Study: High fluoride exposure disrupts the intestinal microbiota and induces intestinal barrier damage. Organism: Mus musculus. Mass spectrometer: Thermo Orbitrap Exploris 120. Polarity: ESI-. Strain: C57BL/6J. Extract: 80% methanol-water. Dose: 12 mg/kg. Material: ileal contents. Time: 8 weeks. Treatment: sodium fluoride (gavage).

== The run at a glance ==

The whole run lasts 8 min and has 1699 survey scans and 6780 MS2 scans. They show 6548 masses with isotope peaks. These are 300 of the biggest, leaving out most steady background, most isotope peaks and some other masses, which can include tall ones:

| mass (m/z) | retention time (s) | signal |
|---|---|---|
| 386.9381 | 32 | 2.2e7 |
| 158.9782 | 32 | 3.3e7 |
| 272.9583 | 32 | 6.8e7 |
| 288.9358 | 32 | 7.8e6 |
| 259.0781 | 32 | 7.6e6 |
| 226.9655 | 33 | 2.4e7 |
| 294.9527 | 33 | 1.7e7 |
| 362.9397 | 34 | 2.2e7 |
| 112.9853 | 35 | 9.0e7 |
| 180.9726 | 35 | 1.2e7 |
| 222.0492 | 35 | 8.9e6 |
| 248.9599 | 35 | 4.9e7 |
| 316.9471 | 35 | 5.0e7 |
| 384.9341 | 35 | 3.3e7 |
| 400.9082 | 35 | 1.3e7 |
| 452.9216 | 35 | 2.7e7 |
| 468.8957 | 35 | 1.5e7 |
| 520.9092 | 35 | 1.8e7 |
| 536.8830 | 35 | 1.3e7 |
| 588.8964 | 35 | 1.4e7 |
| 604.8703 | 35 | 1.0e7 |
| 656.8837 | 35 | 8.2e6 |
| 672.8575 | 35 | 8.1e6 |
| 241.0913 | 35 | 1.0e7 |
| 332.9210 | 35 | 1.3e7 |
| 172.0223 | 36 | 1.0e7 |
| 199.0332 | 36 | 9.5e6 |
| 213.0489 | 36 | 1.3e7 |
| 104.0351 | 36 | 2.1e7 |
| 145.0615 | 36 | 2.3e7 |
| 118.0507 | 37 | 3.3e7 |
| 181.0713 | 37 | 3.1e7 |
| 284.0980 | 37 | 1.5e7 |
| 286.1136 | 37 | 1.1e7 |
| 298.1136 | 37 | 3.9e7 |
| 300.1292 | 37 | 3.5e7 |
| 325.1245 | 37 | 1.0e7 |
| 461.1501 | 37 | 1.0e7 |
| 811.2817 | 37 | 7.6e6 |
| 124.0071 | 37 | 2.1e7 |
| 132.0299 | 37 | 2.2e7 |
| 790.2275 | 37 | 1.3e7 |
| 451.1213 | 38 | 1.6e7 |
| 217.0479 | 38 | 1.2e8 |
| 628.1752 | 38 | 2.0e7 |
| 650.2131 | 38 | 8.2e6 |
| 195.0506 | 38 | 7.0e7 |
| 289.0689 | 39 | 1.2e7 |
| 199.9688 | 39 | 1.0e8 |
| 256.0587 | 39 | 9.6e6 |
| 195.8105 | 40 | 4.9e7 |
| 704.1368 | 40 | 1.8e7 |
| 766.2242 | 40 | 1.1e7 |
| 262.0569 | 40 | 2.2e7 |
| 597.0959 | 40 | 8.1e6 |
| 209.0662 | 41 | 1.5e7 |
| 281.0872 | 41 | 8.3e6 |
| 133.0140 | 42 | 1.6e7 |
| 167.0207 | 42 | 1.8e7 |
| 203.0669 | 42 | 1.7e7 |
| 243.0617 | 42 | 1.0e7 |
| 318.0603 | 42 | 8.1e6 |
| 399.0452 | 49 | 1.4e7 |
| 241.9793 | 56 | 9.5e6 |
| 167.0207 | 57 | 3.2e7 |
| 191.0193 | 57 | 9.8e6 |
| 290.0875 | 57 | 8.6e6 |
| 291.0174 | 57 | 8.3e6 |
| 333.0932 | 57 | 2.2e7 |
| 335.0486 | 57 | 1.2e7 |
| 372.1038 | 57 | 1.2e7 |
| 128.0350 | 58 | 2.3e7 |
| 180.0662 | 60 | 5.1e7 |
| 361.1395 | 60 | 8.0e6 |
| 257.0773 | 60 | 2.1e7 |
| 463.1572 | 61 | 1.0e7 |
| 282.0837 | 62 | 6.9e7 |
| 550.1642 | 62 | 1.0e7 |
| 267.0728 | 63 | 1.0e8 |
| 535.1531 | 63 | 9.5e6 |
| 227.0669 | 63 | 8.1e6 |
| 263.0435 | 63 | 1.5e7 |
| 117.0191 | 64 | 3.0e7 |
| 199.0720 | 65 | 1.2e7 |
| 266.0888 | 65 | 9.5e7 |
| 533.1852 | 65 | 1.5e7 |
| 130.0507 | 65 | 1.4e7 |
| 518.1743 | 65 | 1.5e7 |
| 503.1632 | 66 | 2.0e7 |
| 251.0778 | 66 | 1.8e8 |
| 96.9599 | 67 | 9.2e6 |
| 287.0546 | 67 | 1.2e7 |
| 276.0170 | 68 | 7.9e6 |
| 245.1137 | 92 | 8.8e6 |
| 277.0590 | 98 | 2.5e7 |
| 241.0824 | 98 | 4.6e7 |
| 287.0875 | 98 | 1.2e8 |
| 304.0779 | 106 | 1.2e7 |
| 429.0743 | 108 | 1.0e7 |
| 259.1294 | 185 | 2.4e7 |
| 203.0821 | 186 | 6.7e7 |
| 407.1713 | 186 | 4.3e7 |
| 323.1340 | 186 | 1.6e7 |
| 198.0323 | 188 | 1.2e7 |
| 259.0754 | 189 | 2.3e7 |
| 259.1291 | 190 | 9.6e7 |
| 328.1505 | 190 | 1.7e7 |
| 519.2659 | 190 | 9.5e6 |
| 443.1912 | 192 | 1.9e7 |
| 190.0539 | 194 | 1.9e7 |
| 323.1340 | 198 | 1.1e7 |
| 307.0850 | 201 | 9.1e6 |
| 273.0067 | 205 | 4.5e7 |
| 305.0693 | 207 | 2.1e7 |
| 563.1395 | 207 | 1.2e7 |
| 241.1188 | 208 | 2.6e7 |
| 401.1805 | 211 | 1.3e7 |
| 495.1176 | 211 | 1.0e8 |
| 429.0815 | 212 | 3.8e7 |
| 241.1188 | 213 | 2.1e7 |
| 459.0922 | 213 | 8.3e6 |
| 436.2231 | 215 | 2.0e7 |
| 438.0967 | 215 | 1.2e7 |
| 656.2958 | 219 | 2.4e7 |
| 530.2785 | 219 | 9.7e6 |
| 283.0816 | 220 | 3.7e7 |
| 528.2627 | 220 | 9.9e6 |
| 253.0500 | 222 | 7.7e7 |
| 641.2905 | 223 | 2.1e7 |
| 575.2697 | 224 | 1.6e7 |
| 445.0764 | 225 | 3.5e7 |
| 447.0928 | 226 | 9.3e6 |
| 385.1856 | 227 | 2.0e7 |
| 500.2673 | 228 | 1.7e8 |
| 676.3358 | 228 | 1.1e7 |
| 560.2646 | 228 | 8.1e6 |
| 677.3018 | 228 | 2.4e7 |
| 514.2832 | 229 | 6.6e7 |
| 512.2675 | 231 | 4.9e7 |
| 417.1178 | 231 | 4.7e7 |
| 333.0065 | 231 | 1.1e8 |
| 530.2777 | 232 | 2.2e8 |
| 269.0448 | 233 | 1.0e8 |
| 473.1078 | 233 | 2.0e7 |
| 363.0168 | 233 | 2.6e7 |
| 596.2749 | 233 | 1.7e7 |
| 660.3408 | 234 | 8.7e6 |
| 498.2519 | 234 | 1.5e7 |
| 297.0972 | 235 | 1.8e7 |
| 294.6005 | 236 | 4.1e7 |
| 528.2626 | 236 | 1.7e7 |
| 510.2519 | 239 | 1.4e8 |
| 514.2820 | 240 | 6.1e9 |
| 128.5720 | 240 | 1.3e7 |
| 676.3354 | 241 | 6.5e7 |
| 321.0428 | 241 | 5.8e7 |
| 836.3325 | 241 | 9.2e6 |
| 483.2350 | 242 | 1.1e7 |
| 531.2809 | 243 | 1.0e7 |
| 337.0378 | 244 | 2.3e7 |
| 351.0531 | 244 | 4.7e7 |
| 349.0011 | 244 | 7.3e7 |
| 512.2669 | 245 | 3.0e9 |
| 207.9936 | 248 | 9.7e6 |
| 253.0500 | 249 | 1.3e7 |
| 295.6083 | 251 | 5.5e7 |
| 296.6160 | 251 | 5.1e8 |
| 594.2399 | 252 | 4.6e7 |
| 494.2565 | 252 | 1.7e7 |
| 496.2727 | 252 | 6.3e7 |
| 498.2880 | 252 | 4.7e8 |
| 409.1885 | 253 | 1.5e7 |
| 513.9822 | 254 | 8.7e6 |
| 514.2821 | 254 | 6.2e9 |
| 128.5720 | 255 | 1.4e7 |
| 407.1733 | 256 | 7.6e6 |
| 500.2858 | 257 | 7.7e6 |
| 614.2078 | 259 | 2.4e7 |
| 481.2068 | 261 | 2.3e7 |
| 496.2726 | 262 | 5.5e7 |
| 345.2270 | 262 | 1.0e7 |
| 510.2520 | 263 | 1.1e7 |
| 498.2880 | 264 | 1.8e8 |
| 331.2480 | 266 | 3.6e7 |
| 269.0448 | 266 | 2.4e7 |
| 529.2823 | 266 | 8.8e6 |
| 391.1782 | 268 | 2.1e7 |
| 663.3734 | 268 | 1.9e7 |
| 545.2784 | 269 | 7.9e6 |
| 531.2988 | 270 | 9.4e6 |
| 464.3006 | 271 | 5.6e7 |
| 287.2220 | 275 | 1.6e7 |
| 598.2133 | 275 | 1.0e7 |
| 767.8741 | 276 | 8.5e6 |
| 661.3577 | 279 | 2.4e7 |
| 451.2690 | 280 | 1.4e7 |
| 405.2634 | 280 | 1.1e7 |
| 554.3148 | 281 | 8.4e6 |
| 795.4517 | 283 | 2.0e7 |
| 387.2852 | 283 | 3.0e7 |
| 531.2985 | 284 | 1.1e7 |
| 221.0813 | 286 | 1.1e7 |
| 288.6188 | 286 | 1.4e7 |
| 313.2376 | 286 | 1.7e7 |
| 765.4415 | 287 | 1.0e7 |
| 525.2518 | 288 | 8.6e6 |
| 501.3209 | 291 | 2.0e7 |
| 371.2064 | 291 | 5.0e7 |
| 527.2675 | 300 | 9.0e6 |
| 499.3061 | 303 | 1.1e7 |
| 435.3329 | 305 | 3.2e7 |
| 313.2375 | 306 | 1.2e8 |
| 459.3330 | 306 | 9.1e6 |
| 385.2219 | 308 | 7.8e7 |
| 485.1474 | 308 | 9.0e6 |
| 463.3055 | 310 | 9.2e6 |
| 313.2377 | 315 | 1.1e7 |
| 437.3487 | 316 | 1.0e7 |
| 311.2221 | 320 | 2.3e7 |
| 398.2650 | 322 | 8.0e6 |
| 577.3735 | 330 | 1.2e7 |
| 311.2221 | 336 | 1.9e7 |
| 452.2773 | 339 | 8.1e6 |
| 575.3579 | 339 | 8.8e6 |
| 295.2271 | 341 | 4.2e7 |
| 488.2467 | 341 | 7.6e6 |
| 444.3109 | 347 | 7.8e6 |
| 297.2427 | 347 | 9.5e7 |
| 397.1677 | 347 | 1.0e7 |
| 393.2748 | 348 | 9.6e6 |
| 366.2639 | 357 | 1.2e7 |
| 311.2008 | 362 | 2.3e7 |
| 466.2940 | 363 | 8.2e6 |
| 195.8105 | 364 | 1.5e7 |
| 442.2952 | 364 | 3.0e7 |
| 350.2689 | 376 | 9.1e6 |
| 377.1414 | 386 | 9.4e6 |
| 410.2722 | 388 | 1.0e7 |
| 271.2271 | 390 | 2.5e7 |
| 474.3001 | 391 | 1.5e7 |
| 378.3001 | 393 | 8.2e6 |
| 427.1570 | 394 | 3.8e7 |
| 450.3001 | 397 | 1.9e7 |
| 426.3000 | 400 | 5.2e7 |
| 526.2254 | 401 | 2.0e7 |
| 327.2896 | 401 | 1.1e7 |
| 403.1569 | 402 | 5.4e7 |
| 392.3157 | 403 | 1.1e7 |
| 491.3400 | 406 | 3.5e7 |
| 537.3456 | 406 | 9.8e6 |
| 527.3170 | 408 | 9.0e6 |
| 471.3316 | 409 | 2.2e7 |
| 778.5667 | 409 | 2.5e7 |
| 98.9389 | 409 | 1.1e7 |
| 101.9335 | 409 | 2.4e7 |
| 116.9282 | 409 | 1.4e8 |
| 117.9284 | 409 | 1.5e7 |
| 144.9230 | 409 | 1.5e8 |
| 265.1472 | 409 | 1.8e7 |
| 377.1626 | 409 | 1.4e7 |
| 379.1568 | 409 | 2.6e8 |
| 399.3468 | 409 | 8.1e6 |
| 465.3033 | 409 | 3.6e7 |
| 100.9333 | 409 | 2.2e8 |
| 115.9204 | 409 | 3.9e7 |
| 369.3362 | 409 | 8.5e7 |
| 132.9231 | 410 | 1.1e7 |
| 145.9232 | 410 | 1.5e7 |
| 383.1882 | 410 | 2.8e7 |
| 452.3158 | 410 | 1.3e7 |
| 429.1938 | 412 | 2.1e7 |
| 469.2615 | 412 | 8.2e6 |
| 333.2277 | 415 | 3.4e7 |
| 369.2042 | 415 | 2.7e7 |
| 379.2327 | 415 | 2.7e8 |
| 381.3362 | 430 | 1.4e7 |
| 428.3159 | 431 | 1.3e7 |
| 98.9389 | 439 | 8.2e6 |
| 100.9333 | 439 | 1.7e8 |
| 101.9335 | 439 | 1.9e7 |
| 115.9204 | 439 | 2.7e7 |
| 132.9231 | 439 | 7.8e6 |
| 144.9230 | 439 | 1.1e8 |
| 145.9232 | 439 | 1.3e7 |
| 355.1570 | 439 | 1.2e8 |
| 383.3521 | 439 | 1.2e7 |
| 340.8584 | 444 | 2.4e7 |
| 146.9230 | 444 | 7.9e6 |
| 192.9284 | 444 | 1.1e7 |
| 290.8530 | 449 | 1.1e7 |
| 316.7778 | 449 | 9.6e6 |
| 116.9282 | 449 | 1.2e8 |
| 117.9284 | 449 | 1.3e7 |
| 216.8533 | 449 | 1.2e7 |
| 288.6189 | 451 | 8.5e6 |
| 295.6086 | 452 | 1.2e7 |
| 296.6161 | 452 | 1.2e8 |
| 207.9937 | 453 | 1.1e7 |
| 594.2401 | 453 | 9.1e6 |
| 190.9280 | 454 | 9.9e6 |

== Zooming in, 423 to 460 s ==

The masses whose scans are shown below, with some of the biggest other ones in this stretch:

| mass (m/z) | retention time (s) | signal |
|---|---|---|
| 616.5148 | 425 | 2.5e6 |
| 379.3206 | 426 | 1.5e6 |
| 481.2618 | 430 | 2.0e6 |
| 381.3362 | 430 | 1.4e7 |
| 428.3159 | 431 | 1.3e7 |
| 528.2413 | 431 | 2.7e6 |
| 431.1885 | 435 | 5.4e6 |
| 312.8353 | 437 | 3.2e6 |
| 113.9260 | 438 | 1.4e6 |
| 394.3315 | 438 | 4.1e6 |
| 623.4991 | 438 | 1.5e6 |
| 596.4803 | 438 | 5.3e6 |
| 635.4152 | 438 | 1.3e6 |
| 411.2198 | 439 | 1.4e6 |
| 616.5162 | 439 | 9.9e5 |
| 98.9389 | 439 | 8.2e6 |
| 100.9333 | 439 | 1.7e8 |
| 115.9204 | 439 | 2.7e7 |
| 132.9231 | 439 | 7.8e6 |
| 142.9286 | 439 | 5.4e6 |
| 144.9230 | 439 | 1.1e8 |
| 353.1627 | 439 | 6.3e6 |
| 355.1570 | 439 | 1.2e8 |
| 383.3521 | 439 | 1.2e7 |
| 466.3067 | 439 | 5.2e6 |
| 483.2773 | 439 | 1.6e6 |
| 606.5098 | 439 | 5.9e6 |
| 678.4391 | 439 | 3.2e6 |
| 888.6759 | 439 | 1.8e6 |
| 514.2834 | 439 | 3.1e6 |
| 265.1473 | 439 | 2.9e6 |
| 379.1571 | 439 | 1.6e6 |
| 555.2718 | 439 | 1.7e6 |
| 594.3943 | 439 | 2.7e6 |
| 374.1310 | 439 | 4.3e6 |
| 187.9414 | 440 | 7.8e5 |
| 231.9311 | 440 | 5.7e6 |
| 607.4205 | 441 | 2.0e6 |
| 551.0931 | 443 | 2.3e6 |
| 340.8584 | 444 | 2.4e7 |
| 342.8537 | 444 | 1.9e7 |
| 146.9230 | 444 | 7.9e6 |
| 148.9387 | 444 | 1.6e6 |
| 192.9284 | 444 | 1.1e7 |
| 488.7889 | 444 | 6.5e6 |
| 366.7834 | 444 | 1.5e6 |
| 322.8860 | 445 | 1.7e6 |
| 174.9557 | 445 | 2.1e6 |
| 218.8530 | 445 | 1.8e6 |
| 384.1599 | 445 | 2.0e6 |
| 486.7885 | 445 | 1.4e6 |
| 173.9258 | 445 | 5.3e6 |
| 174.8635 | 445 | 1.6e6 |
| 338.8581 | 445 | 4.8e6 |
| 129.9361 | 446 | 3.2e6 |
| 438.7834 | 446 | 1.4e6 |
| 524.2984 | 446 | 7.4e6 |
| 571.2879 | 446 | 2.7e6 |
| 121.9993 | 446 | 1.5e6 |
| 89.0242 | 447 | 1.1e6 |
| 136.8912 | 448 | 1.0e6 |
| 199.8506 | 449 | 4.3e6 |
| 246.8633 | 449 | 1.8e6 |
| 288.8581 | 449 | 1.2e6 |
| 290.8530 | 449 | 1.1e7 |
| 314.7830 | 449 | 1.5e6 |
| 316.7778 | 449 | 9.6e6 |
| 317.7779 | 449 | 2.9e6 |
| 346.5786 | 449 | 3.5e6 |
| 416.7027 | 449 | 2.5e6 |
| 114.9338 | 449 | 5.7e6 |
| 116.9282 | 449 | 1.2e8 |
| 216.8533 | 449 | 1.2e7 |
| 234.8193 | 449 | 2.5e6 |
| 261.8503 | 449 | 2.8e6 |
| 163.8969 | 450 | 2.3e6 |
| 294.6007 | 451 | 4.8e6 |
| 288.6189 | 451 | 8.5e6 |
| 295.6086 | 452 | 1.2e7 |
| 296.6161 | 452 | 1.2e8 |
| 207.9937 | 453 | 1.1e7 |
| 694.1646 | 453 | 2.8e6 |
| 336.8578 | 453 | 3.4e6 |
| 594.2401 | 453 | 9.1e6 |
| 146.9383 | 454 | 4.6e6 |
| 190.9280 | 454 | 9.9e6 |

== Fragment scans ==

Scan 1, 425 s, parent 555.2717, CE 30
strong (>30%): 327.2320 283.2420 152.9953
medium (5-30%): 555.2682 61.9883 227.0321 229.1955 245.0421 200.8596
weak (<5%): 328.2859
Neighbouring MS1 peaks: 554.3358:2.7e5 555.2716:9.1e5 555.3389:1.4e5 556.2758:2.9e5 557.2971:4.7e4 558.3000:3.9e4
Lipid: LPG 22:6 (C28H45O9P, [M-H]-).
Peak assignments: 152.9953 = C3H6O5P-; 227.0321 = C6H12O7P-; 229.1955 = C17H25-; 245.0421 = C6H14O8P-; 283.2420 = C21H31-; 327.2320 = C22H31O2-; 555.2682 = C28H44O9P- (precursor)

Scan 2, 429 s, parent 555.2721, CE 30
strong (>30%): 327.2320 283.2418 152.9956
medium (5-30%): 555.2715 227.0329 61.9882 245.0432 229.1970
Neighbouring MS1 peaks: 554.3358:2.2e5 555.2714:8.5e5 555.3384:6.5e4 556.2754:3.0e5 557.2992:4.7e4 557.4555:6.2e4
lysophosphatidylglycerol; LPG 22:6; C28H45O9P; [M-H]-.
Peak assignments: 152.9956 = C3H6O5P-; 227.0329 = C6H12O7P-; 245.0432 = C6H14O8P-; 283.2418 = C21H31-; 327.2320 = C22H31O2-; 555.2715 = C28H44O9P- (precursor)

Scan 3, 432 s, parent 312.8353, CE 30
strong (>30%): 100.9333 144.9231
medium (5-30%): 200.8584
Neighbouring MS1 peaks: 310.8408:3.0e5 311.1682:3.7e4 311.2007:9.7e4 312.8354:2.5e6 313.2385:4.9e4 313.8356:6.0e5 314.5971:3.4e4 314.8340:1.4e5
Reads as inorganic or metal-containing ion. Confidence 0.80.

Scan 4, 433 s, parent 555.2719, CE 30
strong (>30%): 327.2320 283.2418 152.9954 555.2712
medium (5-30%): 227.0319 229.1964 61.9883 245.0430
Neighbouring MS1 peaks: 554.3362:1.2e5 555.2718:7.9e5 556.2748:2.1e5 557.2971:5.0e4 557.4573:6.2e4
[M-H]- of LPG 22:6, C28H45O9P (rule-based lipid annotation).
Peak assignments: 152.9954 = C3H6O5P-; 227.0319 = C6H12O7P-; 229.1964 = C17H25-; 245.0430 = C6H14O8P-; 283.2418 = C21H31-; 327.2320 = C22H31O2-; 555.2712 = C28H44O9P- (precursor)

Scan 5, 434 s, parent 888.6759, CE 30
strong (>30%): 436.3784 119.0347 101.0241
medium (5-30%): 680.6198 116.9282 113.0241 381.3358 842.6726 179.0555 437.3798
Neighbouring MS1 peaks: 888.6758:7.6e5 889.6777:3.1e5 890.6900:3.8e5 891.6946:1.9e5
Composition C49H94NO12-; not identified further. Confidence 0.99.
Peak assignments: 101.0241 = C4H5O3-; 113.0241 = C5H5O3-; 119.0347 = C4H7O4-; 179.0555 = C6H11O6-; 381.3358 = C24H45O3-; 436.3784 = C27H50NO3-; 680.6198 = C42H82NO5-; 842.6726 = C48H92NO10- (CH2O2 lost)

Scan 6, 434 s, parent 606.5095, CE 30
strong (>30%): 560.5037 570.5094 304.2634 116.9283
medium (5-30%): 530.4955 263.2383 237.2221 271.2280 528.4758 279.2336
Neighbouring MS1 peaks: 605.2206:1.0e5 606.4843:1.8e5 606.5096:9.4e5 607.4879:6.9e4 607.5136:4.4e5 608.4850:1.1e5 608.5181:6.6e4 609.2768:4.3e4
Composition C37H68NO5-; not identified further. Confidence 1.00.
Peak assignments: 237.2221 = C16H29O-; 263.2383 = C18H31O-; 271.2280 = C16H31O3-; 304.2634 = C20H34NO-; 560.5037 = C36H66NO3- (CH2O2 lost)

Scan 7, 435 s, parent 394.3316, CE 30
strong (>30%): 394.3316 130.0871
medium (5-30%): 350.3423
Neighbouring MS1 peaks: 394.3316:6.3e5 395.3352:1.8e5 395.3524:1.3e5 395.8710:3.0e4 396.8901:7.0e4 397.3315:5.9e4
Ion C24H44NO3-, likely [M-H]- of C24H45NO3; structure open. Confidence 0.92. Likely class: Carboxylic acids and derivatives.
Peak assignments: 130.0871 = C6H12NO2-; 350.3423 = C23H44NO- (CO2 lost); 394.3316 = C24H44NO3- (precursor)

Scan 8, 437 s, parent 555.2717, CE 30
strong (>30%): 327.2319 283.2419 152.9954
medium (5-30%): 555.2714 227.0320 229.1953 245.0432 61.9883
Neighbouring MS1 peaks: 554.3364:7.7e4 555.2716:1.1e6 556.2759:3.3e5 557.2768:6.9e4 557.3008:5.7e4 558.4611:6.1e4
[M-H]- of LPG 22:6, C28H45O9P (rule-based lipid annotation).
Peak assignments: 152.9954 = C3H6O5P-; 227.0320 = C6H12O7P-; 229.1953 = C17H25-; 245.0432 = C6H14O8P-; 283.2419 = C21H31-; 327.2319 = C22H31O2-; 555.2714 = C28H44O9P- (precursor)

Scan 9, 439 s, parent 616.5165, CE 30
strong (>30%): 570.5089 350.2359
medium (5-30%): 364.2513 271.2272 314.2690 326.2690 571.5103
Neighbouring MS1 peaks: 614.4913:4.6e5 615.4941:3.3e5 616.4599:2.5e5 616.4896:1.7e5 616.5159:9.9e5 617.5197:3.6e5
Composition C35H70NO7-; not identified further. Confidence 0.99.
Peak assignments: 271.2272 = C16H31O3-; 314.2690 = C18H36NO3-; 326.2690 = C19H36NO3-; 570.5089 = C34H68NO5- (CH2O2 lost)

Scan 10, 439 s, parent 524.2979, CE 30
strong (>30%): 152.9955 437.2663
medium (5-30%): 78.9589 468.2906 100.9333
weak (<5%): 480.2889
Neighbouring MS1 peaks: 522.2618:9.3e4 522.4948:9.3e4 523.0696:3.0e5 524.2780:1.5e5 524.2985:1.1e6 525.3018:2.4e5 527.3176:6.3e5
C24H48NO9P, seen as [M-H]-: LPS 18:0.
Peak assignments: 78.9589 = O3P-; 152.9955 = C3H6O5P-; 437.2663 = C21H42O7P- (C3H5NO2 lost)

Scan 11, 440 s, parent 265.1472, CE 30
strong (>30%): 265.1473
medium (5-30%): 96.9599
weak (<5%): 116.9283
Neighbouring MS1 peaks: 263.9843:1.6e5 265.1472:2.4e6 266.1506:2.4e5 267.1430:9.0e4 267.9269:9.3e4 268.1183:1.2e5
[M-H]- of C12H26O4S: Dodecyl sulfate, CCCCCCCCCCCCOS(=O)(=O)O, or an isomer much like it. Confidence 0.91.
Peak assignments: 96.9599 = HO4S-; 265.1473 = C12H25O4S- (precursor)

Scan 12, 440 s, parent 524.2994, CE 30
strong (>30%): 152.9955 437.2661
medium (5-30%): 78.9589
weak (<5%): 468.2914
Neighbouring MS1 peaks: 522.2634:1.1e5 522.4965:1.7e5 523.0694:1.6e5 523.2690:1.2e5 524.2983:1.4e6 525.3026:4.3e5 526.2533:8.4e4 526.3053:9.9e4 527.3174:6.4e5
C24H48NO9P, seen as [M-H]-: LPS 18:0. Compound class: lysophosphatidylserine.
Peak assignments: 78.9589 = O3P-; 152.9955 = C3H6O5P-; 437.2661 = C21H42O7P- (C3H5NO2 lost)

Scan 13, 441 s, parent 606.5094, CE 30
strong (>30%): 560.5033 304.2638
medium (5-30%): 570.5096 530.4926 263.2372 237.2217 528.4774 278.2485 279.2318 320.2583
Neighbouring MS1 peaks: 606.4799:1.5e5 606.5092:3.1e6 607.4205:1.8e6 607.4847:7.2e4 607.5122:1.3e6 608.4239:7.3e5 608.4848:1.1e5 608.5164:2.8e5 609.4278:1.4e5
Composition C37H68NO5-; not identified further. Confidence 1.00. Likely class: Sphingolipids.
Peak assignments: 237.2217 = C16H29O-; 263.2372 = C18H31O-; 278.2485 = C18H32NO-; 279.2318 = C18H31O2-; 304.2638 = C20H34NO-; 320.2583 = C20H34NO2-; 528.4774 = C35H62NO2- (C2H6O3 lost); 530.4926 = C35H64NO2- (C2H4O3 lost); 560.5033 = C36H66NO3- (CH2O2 lost)

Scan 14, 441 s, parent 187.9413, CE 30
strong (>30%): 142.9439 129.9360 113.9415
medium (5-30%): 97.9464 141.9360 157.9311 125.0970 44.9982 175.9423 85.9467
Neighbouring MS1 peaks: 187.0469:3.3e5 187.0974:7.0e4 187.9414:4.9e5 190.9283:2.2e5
Reads as inorganic or metal-containing ion. Confidence 0.80.

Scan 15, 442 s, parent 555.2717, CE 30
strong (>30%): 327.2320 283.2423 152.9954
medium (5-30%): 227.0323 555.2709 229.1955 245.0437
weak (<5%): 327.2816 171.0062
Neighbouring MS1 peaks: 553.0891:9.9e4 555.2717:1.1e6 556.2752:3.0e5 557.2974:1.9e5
lysophosphatidylglycerol; LPG 22:6; C28H45O9P; [M-H]-.
Peak assignments: 152.9954 = C3H6O5P-; 171.0062 = C3H8O6P-; 227.0323 = C6H12O7P-; 229.1955 = C17H25-; 283.2423 = C21H31-; 327.2320 = C22H31O2-; 555.2709 = C28H44O9P- (precursor)

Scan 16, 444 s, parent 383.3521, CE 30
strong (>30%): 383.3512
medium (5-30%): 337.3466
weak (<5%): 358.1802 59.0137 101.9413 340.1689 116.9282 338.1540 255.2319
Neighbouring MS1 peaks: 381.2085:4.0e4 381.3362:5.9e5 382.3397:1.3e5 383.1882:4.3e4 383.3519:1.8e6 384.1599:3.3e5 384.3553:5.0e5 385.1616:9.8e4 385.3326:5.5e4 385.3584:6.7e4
Composition C24H47O3-; not identified further. Confidence 1.00. Likely class: Fatty Acyls.
Peak assignments: 59.0137 = C2H3O2-; 255.2319 = C16H31O2-; 337.3466 = C23H45O- (CH2O2 lost); 383.3512 = C24H47O3- (precursor)

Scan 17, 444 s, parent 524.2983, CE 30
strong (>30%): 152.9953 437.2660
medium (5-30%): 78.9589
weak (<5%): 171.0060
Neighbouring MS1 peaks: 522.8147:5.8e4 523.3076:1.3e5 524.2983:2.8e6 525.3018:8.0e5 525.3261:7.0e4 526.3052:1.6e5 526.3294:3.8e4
[M-H]- of LPS 18:0, C24H48NO9P; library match, given at the level the spectrum supports.
Peak assignments: 78.9589 = O3P-; 152.9953 = C3H6O5P-; 171.0060 = C3H8O6P-; 437.2660 = C21H42O7P- (C3H5NO2 lost)

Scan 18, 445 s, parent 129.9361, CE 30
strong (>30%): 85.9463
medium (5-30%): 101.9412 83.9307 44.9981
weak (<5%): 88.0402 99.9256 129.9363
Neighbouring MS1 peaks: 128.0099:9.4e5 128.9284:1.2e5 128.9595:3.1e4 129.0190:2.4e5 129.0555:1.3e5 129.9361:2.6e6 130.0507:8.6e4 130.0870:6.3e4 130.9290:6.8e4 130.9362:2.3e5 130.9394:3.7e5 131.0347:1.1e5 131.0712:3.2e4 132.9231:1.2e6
Reads as inorganic or metal-containing ion. Confidence 0.80.

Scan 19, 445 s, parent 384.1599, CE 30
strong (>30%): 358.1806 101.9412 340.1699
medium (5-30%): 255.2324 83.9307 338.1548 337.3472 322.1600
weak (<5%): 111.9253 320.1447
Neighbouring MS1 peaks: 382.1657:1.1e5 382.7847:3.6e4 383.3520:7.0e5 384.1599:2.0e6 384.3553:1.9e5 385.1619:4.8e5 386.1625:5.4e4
Losses from the precursor: CO2 to 340.1699, CH2O2 to 338.1548.

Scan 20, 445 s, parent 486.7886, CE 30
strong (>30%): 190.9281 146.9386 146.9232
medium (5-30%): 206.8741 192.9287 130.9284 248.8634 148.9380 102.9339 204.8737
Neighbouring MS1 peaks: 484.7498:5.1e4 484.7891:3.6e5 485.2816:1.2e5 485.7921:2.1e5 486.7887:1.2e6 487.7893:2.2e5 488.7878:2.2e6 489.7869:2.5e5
Reads as inorganic or metal-containing ion. Confidence 0.80.

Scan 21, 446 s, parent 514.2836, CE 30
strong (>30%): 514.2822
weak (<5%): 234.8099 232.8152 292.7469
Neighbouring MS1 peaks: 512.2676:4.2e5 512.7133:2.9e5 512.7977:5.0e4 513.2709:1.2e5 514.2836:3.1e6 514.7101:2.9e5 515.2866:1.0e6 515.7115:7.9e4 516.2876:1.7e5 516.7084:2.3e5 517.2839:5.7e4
Ion formula probably C26H44NO7S-. A better scan would help confirm this.

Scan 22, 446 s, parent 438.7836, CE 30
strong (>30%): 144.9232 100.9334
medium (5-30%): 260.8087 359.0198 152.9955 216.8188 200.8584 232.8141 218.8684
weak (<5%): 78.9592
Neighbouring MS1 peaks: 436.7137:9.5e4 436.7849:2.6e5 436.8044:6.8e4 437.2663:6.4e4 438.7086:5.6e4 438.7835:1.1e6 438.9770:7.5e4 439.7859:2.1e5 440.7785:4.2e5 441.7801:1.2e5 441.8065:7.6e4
Reads as inorganic or metal-containing ion. Confidence 0.80.

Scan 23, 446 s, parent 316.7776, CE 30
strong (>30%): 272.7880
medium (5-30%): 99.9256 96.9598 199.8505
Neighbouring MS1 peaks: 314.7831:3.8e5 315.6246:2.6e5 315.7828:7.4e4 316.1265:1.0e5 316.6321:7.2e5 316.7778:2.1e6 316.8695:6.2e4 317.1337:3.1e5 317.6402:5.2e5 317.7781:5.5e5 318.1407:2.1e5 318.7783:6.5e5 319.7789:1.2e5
Reads as inorganic or metal-containing ion. Confidence 0.80.

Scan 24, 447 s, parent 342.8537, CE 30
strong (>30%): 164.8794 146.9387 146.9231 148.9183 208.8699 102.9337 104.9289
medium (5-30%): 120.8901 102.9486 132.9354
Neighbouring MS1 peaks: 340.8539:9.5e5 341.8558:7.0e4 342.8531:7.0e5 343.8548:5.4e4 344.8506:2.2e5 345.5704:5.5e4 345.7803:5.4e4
Reads as inorganic or metal-containing ion. Confidence 0.80.

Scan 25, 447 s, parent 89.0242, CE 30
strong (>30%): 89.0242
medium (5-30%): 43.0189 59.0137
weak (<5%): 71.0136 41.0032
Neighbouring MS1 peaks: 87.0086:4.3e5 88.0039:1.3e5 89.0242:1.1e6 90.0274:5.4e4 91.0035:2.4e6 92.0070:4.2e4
Composition C3H5O3-; not identified further. Confidence 1.00.
Peak assignments: 41.0032 = C2HO- (CH4O2 lost); 43.0189 = C2H3O- (CH2O2 lost); 59.0137 = C2H3O2- (CH2O lost); 71.0136 = C3H3O2- (H2O lost); 89.0242 = C3H5O3- (precursor)

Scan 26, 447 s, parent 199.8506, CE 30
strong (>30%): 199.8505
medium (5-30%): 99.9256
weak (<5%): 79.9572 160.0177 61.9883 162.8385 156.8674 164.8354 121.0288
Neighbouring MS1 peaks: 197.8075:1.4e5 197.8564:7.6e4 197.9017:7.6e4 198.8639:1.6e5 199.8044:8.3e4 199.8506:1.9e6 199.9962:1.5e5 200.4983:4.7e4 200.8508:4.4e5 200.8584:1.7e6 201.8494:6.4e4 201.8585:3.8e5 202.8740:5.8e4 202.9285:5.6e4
Reads as inorganic or metal-containing ion. Confidence 0.80.

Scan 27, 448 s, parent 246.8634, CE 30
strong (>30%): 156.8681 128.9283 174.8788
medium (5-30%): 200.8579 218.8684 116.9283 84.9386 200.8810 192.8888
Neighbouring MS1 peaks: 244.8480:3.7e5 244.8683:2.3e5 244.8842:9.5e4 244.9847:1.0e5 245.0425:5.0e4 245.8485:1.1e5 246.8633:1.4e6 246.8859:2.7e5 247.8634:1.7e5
Reads as inorganic or metal-containing ion. Confidence 0.80.

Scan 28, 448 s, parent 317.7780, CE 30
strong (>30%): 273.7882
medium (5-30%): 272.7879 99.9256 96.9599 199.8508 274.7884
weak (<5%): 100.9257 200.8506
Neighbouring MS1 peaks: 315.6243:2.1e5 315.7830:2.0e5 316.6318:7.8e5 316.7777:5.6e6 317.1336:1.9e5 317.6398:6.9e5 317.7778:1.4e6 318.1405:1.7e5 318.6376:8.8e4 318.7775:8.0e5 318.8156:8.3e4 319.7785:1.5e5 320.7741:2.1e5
Reads as inorganic or metal-containing ion. Confidence 0.65.

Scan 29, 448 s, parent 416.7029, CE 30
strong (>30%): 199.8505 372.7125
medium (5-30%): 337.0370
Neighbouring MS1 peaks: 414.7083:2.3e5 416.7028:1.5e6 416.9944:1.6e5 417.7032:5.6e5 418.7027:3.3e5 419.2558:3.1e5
Reads as inorganic or metal-containing ion. Confidence 0.80.

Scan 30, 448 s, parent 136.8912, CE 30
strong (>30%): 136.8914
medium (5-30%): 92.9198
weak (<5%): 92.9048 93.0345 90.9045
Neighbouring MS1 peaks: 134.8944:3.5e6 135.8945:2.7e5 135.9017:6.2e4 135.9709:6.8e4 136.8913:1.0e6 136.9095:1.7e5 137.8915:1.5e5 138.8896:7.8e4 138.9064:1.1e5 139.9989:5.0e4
Reads as inorganic or metal-containing ion. Confidence 0.80.

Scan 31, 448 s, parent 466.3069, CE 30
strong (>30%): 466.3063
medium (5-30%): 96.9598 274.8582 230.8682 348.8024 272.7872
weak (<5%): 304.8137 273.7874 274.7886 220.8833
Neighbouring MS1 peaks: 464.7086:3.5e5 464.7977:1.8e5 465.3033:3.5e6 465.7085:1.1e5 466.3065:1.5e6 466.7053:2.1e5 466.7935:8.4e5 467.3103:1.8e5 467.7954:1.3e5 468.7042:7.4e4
Composition C27H45O4S-; not identified further. The selected precursor is its M+1 isotope peak.

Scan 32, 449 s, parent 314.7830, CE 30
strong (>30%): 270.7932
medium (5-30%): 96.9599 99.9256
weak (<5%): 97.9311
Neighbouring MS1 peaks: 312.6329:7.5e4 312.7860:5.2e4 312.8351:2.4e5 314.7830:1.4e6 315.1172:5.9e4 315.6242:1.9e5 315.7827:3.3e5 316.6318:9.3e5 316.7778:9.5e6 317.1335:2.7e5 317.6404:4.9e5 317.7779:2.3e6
Reads as inorganic or metal-containing ion. Confidence 0.80.

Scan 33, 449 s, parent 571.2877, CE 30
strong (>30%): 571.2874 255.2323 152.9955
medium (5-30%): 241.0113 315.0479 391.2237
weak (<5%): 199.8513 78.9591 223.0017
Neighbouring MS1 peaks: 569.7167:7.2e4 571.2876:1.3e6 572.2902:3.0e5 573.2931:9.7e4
Fragments are those of a lysophosphatidylinositol. Mass fits LPI 16:0, C25H49O12P, as [M-H]-.
Peak assignments: 78.9591 = O3P-; 152.9955 = C3H6O5P-; 223.0017 = C6H8O7P-; 241.0113 = C6H10O8P-; 255.2323 = C16H31O2-; 315.0479 = C9H16O10P-; 391.2237 = C19H36O6P-; 571.2874 = C25H48O12P- (precursor)

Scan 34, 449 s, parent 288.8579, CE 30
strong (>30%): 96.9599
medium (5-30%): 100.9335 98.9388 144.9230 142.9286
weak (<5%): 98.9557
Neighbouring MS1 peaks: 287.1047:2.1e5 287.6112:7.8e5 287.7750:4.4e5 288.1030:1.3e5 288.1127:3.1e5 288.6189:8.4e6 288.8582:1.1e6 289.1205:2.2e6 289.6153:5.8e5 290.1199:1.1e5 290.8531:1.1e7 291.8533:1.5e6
Reads as inorganic or metal-containing ion. Confidence 0.80. The spectrum may be mixed.

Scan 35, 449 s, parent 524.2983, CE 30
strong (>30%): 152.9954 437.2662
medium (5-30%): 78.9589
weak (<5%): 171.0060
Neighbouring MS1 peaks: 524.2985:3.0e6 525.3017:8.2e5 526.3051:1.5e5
C24H48NO9P, seen as [M-H]-: LPS 18:0. Belongs to lysophosphatidylserine.
Peak assignments: 78.9589 = O3P-; 152.9954 = C3H6O5P-; 171.0060 = C3H8O6P-; 437.2662 = C21H42O7P- (C3H5NO2 lost)

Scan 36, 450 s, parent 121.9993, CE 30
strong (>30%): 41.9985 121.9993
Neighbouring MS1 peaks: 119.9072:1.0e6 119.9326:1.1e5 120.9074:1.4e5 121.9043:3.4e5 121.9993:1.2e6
Ion formula probably C4N3O2-. A better scan would help confirm this.

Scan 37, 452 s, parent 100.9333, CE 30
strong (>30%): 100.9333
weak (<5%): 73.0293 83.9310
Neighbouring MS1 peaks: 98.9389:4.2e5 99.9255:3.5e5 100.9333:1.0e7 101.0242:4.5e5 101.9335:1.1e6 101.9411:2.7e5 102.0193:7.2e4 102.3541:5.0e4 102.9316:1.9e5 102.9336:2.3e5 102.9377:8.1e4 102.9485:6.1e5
Reads as inorganic or metal-containing ion. A better scan would help confirm this. Confidence 0.78.

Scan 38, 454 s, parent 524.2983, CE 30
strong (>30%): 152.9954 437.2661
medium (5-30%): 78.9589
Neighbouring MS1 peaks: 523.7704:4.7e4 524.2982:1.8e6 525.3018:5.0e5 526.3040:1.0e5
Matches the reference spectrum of LPS 18:0: C24H48NO9P, ion [M-H]-.
Peak assignments: 78.9589 = O3P-; 152.9954 = C3H6O5P-; 437.2661 = C21H42O7P- (C3H5NO2 lost)

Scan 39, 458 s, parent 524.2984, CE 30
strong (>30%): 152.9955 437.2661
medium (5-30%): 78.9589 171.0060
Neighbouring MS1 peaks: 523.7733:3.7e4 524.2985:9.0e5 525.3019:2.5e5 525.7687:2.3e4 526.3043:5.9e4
Lipid LPS 18:0 (C24H48NO9P, [M-H]-); chains and positions are not fixed. Confidence 0.98.
Peak assignments: 78.9589 = O3P-; 152.9955 = C3H6O5P-; 171.0060 = C3H8O6P-; 437.2661 = C21H42O7P- (C3H5NO2 lost)

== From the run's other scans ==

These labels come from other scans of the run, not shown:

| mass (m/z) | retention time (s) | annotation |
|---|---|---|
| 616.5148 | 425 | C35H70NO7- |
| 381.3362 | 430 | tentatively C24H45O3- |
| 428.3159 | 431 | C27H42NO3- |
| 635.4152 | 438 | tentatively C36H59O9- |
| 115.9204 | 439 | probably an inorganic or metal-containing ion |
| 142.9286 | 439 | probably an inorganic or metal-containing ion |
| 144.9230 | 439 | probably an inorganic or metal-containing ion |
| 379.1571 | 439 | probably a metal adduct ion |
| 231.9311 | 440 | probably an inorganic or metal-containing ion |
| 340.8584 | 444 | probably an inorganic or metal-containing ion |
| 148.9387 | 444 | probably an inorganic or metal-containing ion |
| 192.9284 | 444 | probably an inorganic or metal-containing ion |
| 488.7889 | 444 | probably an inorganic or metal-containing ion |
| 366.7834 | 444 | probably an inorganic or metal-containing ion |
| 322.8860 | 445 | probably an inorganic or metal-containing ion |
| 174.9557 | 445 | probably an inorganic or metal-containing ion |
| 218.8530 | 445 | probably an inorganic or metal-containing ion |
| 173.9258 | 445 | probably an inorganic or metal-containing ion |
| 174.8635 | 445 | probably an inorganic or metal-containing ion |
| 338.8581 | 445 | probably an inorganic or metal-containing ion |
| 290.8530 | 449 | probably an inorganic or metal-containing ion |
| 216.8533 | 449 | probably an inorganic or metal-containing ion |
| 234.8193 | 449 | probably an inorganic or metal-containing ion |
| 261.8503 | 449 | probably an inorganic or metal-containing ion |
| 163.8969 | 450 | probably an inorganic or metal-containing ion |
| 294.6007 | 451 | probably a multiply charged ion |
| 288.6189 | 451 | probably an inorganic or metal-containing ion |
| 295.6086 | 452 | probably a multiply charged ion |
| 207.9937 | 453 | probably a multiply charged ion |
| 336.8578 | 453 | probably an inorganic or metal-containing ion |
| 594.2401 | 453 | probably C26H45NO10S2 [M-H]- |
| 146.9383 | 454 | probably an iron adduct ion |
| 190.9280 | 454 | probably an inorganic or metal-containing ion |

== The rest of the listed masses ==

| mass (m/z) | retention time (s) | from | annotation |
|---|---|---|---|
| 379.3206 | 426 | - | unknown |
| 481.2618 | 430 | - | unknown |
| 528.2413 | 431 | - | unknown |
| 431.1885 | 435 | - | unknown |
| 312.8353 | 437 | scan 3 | probably an inorganic or metal-containing ion |
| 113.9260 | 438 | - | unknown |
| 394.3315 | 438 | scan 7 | probably C24H45NO3 [M-H]- |
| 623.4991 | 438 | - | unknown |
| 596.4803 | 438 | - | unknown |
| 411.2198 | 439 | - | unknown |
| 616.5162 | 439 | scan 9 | C35H70NO7- |
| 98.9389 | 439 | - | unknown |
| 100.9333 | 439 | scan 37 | probably an inorganic or metal-containing ion |
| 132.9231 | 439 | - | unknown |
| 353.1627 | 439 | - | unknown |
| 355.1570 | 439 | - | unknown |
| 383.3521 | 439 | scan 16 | C24H47O3- |
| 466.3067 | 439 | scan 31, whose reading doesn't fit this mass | unknown |
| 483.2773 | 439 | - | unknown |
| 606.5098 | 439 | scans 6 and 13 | C37H68NO5- |
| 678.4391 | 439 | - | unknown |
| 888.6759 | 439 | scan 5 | C49H94NO12- |
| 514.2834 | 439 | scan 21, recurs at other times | tentatively C26H44NO7S- (perhaps background, or a peak's tail) |
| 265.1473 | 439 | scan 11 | Dodecyl sulfate or an isomer, C12H26O4S [M-H]-, usually a lab contaminant |
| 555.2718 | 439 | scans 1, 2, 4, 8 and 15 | LPG 22:6, C28H45O9P [M-H]- |
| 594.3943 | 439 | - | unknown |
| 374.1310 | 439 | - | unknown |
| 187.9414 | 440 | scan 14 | probably an inorganic or metal-containing ion |
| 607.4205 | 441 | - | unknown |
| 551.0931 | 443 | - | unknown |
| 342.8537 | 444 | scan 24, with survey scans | probably an isotope peak of 340.8584 |
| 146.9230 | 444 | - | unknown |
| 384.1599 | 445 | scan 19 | unknown |
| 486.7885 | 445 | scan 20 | probably an inorganic or metal-containing ion |
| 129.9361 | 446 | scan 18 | probably an inorganic or metal-containing ion |
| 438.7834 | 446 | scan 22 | probably an inorganic or metal-containing ion |
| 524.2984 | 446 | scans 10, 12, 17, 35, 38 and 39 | putatively LPS 18:0, C24H48NO9P [M-H]- |
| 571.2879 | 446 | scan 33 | LPI 16:0, C25H49O12P [M-H]- |
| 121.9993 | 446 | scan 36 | tentatively C4N3O2- |
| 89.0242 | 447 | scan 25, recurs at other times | C3H5O3- (perhaps background, or a peak's tail) |
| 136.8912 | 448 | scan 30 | probably an inorganic or metal-containing ion |
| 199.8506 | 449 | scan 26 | probably an inorganic or metal-containing ion |
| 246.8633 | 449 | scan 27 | probably an inorganic or metal-containing ion |
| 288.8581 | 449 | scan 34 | probably an inorganic or metal-containing ion |
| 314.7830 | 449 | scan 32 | probably an inorganic or metal-containing ion |
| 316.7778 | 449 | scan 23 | probably an inorganic or metal-containing ion |
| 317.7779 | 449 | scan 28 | probably an inorganic or metal-containing ion |
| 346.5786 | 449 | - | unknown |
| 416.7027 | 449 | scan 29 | probably an inorganic or metal-containing ion |
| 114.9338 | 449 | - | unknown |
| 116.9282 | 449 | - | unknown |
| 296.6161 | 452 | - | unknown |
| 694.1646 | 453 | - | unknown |